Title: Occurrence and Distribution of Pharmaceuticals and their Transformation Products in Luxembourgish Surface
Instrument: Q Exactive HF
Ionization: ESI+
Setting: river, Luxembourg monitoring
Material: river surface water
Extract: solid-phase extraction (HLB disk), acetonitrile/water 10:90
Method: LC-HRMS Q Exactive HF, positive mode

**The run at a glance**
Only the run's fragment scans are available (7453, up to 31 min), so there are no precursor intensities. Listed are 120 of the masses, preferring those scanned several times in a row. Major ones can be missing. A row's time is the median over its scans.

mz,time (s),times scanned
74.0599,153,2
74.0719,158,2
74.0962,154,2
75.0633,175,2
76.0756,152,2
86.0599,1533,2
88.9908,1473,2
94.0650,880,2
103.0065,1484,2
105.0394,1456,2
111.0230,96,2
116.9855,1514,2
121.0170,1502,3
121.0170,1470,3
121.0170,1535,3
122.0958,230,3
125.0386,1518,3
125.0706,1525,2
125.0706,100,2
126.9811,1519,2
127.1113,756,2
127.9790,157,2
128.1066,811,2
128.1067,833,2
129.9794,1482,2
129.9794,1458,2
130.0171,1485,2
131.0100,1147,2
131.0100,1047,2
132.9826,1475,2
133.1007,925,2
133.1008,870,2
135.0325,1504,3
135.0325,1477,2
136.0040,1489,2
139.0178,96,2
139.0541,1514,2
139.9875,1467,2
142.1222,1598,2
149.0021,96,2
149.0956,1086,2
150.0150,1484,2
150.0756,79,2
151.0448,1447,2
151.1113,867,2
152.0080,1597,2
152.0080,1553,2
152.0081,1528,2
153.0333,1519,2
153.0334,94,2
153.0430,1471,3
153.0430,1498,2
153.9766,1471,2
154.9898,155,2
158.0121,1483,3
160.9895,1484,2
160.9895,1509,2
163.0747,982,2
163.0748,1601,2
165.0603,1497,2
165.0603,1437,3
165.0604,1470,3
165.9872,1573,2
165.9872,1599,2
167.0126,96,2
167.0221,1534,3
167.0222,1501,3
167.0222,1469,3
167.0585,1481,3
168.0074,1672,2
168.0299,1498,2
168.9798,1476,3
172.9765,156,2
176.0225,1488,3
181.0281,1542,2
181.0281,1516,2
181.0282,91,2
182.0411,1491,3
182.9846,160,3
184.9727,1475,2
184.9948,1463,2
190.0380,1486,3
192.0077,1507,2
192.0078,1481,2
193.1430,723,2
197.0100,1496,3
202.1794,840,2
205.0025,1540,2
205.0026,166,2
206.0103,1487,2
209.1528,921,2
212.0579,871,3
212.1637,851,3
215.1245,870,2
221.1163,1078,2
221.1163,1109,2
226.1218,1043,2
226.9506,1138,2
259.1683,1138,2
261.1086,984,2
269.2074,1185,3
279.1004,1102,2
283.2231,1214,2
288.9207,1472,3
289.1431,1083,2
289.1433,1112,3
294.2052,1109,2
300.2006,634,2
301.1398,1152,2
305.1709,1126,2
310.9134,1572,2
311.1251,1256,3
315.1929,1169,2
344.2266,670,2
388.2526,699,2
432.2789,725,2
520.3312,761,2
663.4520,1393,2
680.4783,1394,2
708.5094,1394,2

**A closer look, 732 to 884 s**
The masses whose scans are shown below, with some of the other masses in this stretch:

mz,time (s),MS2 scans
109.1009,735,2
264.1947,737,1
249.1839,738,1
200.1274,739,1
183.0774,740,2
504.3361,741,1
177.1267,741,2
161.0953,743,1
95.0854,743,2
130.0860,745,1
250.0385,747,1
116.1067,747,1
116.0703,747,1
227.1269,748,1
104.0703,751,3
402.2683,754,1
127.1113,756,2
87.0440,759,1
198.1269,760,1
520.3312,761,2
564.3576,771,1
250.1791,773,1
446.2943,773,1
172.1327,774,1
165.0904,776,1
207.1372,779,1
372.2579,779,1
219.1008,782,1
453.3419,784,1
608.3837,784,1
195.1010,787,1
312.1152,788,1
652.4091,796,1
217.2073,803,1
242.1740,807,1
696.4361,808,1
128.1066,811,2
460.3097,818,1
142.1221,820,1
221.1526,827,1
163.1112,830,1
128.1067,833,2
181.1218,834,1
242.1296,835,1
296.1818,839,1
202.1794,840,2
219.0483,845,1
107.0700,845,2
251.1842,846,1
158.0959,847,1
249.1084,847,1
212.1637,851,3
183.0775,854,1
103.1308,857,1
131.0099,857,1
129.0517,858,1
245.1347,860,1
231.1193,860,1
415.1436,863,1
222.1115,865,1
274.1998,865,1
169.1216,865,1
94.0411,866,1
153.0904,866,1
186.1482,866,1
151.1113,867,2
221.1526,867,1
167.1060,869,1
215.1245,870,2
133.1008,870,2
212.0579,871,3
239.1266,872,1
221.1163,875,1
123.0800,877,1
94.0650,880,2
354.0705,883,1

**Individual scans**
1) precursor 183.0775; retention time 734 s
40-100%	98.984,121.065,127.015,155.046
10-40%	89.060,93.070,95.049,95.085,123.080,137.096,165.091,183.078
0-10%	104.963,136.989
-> Composition C11H12NaO+; not identified further. This ion alone may not settle the call.
Assigned peaks: m/z 93.070 C7H9+ (loss of C4H3NaO); m/z 95.049 C6H7O+ (loss of C5H5Na); m/z 95.085 C7H11+ (loss of C4HNaO); m/z 121.065 C8H9O+ (loss of C3H3Na); m/z 123.080 C8H11O+ (loss of C3HNa); m/z 127.015 C7H4NaO+ (loss of C4H8); m/z 155.046 C9H8NaO+ (loss of C2H4); m/z 183.078 C11H12NaO+ (precursor)

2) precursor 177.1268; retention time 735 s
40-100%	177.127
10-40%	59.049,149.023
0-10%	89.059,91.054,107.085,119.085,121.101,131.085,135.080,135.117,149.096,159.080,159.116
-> Composition C12H17O+; not identified further.
Assigned peaks: m/z 59.049 C3H7O+; m/z 91.054 C7H7+ (loss of C5H10O); m/z 107.085 C8H11+ (loss of C4H6O); m/z 119.085 C9H11+ (loss of C3H6O); m/z 121.101 C9H13+ (loss of C3H4O); m/z 131.085 C10H11+ (loss of C2H6O); m/z 135.080 C9H11O+ (loss of C3H6); m/z 135.117 C10H15+ (loss of C2H2O); m/z 149.096 C10H13O+ (loss of C2H4); m/z 159.116 C12H15+ (loss of H2O); m/z 177.127 C12H17O+ (precursor)

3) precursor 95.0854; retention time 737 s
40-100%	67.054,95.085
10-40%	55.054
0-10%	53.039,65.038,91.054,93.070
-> Composition C7H11+; not identified further.
Assigned peaks: m/z 53.039 C4H5+ (loss of C3H6); m/z 55.054 C4H7+ (loss of C3H4); m/z 65.038 C5H5+ (loss of C2H6); m/z 67.054 C5H7+ (loss of C2H4); m/z 95.085 C7H11+ (precursor)

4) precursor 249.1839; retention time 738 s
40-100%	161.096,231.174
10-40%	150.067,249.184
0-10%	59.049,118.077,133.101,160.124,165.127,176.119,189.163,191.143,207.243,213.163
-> Tentative composition C16H25O2+.
Assigned peaks: m/z 59.049 C3H7O+; m/z 133.101 C10H13+; m/z 150.067 C9H10O2+•; m/z 161.096 C11H13O+ (loss of C5H12O); m/z 165.127 C11H17O+ (loss of C5H8O); m/z 189.163 C14H21+ (loss of C2H4O2); m/z 191.143 C13H19O+ (loss of C3H6O); m/z 231.174 C16H23O+ (loss of H2O); m/z 249.184 C16H25O2+ (precursor)

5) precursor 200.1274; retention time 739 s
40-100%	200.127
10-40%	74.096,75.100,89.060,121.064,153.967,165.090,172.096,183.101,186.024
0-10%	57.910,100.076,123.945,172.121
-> Composition C10H18NO3+; not identified further. Class: Phenol ethers.
Assigned peaks: m/z 89.060 C4H9O2+; m/z 121.064 C8H9O+; m/z 165.090 C10H13O2+ (loss of H2O + NH3); m/z 172.096 C8H14NO3+ (loss of C2H4); m/z 183.101 C10H15O3+ (loss of NH3); m/z 200.127 C10H18NO3+ (precursor)

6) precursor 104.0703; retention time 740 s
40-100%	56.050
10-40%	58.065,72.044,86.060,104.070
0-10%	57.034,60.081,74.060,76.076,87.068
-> Composition C4H10NO2+; not identified further.
Assigned peaks: m/z 56.050 C3H6N+ (loss of CH4O2); m/z 57.034 C3H5O+ (loss of CH5NO); m/z 58.065 C3H8N+ (loss of CH2O2); m/z 72.044 C3H6NO+ (loss of CH4O); m/z 74.060 C3H8NO+ (loss of CH2O); m/z 76.076 C3H10NO+ (loss of CO); m/z 86.060 C4H8NO+ (loss of H2O); m/z 104.070 C4H10NO2+ (precursor)

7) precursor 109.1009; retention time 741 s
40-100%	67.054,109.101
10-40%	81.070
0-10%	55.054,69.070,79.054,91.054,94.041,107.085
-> Composition C8H13+; not identified further.
Assigned peaks: m/z 55.054 C4H7+ (loss of C4H6); m/z 67.054 C5H7+ (loss of C3H6); m/z 79.054 C6H7+ (loss of C2H6); m/z 81.070 C6H9+ (loss of C2H4); m/z 109.101 C8H13+ (precursor)

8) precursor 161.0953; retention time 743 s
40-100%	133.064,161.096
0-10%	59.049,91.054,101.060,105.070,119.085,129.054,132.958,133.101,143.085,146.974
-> Composition C11H13O+; not identified further.
Assigned peaks: m/z 105.070 C8H9+ (loss of C3H4O); m/z 119.085 C9H11+ (loss of C2H2O); m/z 133.064 C9H9O+ (loss of C2H4); m/z 133.101 C10H13+ (loss of CO); m/z 143.085 C11H11+ (loss of H2O); m/z 161.096 C11H13O+ (precursor)

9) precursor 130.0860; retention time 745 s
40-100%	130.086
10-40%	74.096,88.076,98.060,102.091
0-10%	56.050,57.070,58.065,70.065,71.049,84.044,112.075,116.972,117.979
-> Composition C6H12NO2+; not identified further.
Assigned peaks: m/z 56.050 C3H6N+ (loss of C3H6O2); m/z 57.070 C4H9+ (loss of C2H3NO2); m/z 58.065 C3H8N+ (loss of C3H4O2); m/z 70.065 C4H8N+ (loss of C2H4O2); m/z 71.049 C4H7O+ (loss of C2H5NO); m/z 74.096 C4H12N+ (loss of C2O2); m/z 84.044 C4H6NO+ (loss of C2H6O); m/z 88.076 C4H10NO+ (loss of C2H2O); m/z 98.060 C5H8NO+ (loss of CH4O); m/z 102.091 C5H12NO+ (loss of CO); m/z 112.075 C6H10NO+ (loss of H2O); m/z 130.086 C6H12NO2+ (precursor)

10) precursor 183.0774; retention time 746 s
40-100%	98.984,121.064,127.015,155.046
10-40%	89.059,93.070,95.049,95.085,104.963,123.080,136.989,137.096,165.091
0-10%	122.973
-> Composition C11H12NaO+; not identified further. This ion alone may not settle the call.
Assigned peaks: m/z 93.070 C7H9+ (loss of C4H3NaO); m/z 95.049 C6H7O+ (loss of C5H5Na); m/z 95.085 C7H11+ (loss of C4HNaO); m/z 121.064 C8H9O+ (loss of C3H3Na); m/z 123.080 C8H11O+ (loss of C3HNa); m/z 127.015 C7H4NaO+ (loss of C4H8); m/z 155.046 C9H8NaO+ (loss of C2H4)

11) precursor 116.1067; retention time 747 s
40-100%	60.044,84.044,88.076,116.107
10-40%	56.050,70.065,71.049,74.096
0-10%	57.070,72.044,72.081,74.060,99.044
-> Composition C6H14NO+; not identified further.
Assigned peaks: m/z 56.050 C3H6N+ (loss of C3H8O); m/z 57.070 C4H9+ (loss of C2H5NO); m/z 60.044 C2H6NO+ (loss of C4H8); m/z 70.065 C4H8N+ (loss of C2H6O); m/z 71.049 C4H7O+ (loss of C2H7N); m/z 72.081 C4H10N+ (loss of C2H4O); m/z 74.060 C3H8NO+ (loss of C3H6); m/z 74.096 C4H12N+ (loss of C2H2O); m/z 88.076 C4H10NO+ (loss of C2H4); m/z 116.107 C6H14NO+ (precursor)

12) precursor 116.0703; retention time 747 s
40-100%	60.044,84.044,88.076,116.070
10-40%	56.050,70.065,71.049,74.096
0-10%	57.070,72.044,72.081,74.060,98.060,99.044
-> Composition C5H10NO2+; not identified further.
Assigned peaks: m/z 56.050 C3H6N+ (loss of C2H4O2); m/z 57.070 C4H9+ (loss of CHNO2); m/z 60.044 C2H6NO+ (loss of C3H4O); m/z 70.065 C4H8N+ (loss of CH2O2); m/z 71.049 C4H7O+ (loss of CH3NO); m/z 72.081 C4H10N+ (loss of CO2); m/z 74.060 C3H8NO+ (loss of C2H2O); m/z 84.044 C4H6NO+ (loss of CH4O); m/z 88.076 C4H10NO+ (loss of CO); m/z 99.044 C5H7O2+ (loss of NH3); m/z 116.070 C5H10NO2+ (precursor)

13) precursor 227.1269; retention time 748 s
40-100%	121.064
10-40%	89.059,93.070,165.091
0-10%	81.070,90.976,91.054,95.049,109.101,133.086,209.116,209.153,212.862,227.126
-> Tentative composition C12H19O4+.
Assigned peaks: m/z 89.059 C4H9O2+; m/z 91.054 C7H7+; m/z 93.070 C7H9+; m/z 121.064 C8H9O+; m/z 165.091 C10H13O2+ (loss of C2H6O2); m/z 227.126 C12H19O4+ (precursor)

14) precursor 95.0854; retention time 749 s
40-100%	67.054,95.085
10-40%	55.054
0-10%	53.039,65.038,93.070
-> Composition C7H11+; not identified further.
Assigned peaks: m/z 53.039 C4H5+ (loss of C3H6); m/z 55.054 C4H7+ (loss of C3H4); m/z 67.054 C5H7+ (loss of C2H4); m/z 95.085 C7H11+ (precursor)

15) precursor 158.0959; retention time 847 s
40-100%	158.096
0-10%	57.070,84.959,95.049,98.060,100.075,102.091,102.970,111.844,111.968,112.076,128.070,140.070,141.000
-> Low-mass fragments fit 57.070 C4H9+.

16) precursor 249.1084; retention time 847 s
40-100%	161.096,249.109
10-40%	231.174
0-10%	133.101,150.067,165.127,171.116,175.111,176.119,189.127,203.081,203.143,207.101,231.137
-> Tentative composition C12H18NaO4+.
Assigned peaks: m/z 133.101 C10H13+; m/z 150.067 C9H10O2+•; m/z 161.096 C11H13O+; m/z 165.127 C11H17O+ (loss of CHNaO3); m/z 175.111 C12H15O+; m/z 207.101 C12H15O3+; m/z 249.109 C12H18NaO4+ (precursor)

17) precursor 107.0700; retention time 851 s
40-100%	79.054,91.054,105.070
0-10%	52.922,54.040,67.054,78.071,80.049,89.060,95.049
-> Tentative composition C4H11O3+. This spectrum alone may not be enough to confirm it.

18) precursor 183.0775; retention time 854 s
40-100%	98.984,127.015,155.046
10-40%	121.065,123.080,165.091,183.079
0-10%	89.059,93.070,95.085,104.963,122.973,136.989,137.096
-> Tentatively Triethyl phosphate, CCOP(=O)(OCC)OCC or a related isomer (C6H15O4P, [M+H]+).
Structure candidates for C6H15O4P [M+H]+, most likely first: 0.32 Triethyl phosphate, CCOP(=O)(OCC)OCC; 0.68 something else
Assigned peaks: m/z 98.984 H4O4P+ (loss of C6H12); m/z 127.015 C2H8O4P+ (loss of C4H8); m/z 155.046 C4H12O4P+ (loss of C2H4); m/z 183.079 C6H16O4P+ (precursor)

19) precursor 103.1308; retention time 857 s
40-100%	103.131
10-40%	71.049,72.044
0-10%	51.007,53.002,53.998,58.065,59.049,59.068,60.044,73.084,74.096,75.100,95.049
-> Composition C6H16N+; not identified further. What was isolated is the M+1 isotope of that ion.

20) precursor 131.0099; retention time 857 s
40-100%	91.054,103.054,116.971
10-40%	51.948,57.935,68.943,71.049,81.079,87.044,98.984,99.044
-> Losses from the precursor: CH4O to 98.984.

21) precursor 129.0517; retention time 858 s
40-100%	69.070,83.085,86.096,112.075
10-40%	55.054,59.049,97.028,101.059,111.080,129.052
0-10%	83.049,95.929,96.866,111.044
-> Low-mass fragments fit 59.049 C3H7O+.

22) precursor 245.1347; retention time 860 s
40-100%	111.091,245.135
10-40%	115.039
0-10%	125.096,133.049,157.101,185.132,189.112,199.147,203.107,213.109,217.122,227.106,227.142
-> Low-mass fragments fit 157.101 C12H13+.

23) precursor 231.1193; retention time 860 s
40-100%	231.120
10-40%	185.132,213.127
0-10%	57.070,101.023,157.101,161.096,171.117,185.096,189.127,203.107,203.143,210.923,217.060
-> Low-mass fragments fit 171.117 C13H15+, 157.101 C12H13+, 57.070 C4H9+.

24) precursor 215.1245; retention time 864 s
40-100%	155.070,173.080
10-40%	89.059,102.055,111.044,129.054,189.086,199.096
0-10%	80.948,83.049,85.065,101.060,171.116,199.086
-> Low-mass fragments fit 155.070 C8H11O3+, 89.059 C4H9O2+.

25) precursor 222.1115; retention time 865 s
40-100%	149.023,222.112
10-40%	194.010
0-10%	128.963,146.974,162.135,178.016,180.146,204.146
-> Likely calcium adduct ion: CaC6H20N3O3+.

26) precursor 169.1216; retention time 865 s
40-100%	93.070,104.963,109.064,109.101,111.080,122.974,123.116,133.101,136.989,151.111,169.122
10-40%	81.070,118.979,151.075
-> Likely formula C10H16O2 ([M+H]+, ion C10H17O2+).
Assigned peaks: m/z 81.070 C6H9+ (loss of C4H8O2); m/z 93.070 C7H9+ (loss of C3H8O2); m/z 109.064 C7H9O+ (loss of C3H8O); m/z 109.101 C8H13+ (loss of C2H4O2); m/z 111.080 C7H11O+ (loss of C3H6O); m/z 123.116 C9H15+ (loss of CH2O2); m/z 133.101 C10H13+ (loss of 2 H2O); m/z 151.111 C10H15O+ (loss of H2O); m/z 169.122 C10H17O2+ (precursor)

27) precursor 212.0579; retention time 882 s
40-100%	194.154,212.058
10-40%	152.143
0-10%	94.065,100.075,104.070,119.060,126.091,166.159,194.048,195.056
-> Low-mass fragments fit 119.060 C7H7N2+, 100.075 C5H10NO+.

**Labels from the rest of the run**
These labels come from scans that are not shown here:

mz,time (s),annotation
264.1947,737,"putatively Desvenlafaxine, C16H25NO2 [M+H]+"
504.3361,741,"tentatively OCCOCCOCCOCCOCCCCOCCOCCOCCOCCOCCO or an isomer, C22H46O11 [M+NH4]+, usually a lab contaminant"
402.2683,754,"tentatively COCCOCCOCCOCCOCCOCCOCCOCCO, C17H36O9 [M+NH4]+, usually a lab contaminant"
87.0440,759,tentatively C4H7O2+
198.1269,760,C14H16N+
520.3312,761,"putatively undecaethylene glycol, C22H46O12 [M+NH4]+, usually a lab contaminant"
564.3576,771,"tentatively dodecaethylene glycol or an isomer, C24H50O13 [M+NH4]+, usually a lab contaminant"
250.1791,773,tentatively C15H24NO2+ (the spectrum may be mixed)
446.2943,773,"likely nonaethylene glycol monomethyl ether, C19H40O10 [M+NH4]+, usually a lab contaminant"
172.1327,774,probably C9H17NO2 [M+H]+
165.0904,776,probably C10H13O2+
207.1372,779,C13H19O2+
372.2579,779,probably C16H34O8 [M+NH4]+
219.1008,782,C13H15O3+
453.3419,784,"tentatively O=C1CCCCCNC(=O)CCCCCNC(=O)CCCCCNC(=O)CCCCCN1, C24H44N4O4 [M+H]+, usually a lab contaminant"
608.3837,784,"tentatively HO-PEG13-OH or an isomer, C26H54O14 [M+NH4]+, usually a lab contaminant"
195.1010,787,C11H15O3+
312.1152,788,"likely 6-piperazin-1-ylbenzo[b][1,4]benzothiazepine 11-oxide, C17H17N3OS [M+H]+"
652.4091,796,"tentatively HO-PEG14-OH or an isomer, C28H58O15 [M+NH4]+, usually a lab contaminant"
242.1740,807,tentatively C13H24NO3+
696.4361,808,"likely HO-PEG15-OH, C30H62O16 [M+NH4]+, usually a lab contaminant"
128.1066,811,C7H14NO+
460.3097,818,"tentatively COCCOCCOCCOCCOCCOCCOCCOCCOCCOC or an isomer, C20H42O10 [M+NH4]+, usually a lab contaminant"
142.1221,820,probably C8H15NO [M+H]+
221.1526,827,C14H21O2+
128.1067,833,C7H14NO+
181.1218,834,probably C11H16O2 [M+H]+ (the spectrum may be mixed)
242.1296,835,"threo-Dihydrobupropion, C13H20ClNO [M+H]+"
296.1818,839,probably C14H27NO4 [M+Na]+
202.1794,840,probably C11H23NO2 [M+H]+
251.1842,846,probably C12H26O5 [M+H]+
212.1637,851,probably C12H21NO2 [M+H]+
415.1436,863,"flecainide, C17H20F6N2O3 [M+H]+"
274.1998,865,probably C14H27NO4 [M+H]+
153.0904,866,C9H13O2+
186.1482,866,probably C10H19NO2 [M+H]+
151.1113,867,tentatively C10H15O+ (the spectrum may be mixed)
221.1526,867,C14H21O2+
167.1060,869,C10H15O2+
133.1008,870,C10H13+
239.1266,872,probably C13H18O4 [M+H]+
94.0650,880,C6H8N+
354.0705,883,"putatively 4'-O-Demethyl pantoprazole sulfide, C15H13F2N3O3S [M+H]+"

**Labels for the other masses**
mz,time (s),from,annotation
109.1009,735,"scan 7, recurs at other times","C8H13+ (perhaps background, or a peak's tail)"
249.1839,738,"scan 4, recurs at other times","tentatively C16H25O2+ (perhaps background, or a peak's tail)"
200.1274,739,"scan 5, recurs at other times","C10H18NO3+ (perhaps background, or a peak's tail)"
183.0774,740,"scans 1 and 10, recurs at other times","probably C11H12NaO+ (perhaps background, or a peak's tail)"
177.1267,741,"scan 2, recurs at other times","C12H17O+ (perhaps background, or a peak's tail)"
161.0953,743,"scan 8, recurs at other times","C11H13O+ (perhaps background, or a peak's tail)"
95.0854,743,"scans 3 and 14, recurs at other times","C7H11+ (perhaps background, or a peak's tail)"
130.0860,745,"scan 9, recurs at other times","C6H12NO2+ (perhaps background, or a peak's tail)"
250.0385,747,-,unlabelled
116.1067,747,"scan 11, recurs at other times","C6H14NO+ (perhaps background, or a peak's tail)"
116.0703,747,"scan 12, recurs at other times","C5H10NO2+ (perhaps background, or a peak's tail)"
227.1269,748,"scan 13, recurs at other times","tentatively C12H19O4+ (perhaps background, or a peak's tail)"
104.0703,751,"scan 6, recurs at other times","C4H10NO2+ (perhaps background, or a peak's tail)"
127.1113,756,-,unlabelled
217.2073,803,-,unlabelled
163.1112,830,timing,probably [M+H-H2O]+ of the molecule that gives 181.1218 (C11H16O2)
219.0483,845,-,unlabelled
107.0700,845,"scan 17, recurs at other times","tentatively C4H11O3+ (perhaps background, or a peak's tail)"
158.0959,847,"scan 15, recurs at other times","unlabelled (perhaps background, or a peak's tail)"
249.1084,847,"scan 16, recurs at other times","tentatively C12H18NaO4+ (perhaps background, or a peak's tail)"
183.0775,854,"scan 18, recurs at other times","tentatively Triethyl phosphate or an isomer, C6H15O4P [M+H]+, usually a lab contaminant (perhaps background, or a peak's tail)"
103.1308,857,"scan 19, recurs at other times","perhaps an isotope peak of C6H16N+ (perhaps background, or a peak's tail)"
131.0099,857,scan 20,unlabelled
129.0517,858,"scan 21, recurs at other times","unlabelled (perhaps background, or a peak's tail)"
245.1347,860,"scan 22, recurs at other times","unlabelled (perhaps background, or a peak's tail)"
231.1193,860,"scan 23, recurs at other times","unlabelled (perhaps background, or a peak's tail)"
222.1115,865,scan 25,probably a calcium adduct ion
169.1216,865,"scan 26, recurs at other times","probably C10H16O2 [M+H]+ (perhaps background, or a peak's tail)"
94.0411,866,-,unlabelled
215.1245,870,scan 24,unlabelled
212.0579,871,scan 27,unlabelled
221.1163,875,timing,probably [M+H-H2O]+ of the molecule that gives 239.1266 (C13H18O4)
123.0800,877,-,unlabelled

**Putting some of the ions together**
- At 834 s, 2 masses probably come from one molecule, C11H16O2: 181.1218 [M+H]+ and 163.1112 [M+H-H2O]+.
- At 872 s, 2 masses probably come from one molecule, C13H18O4: 239.1266 [M+H]+ and 221.1163 [M+H-H2O]+.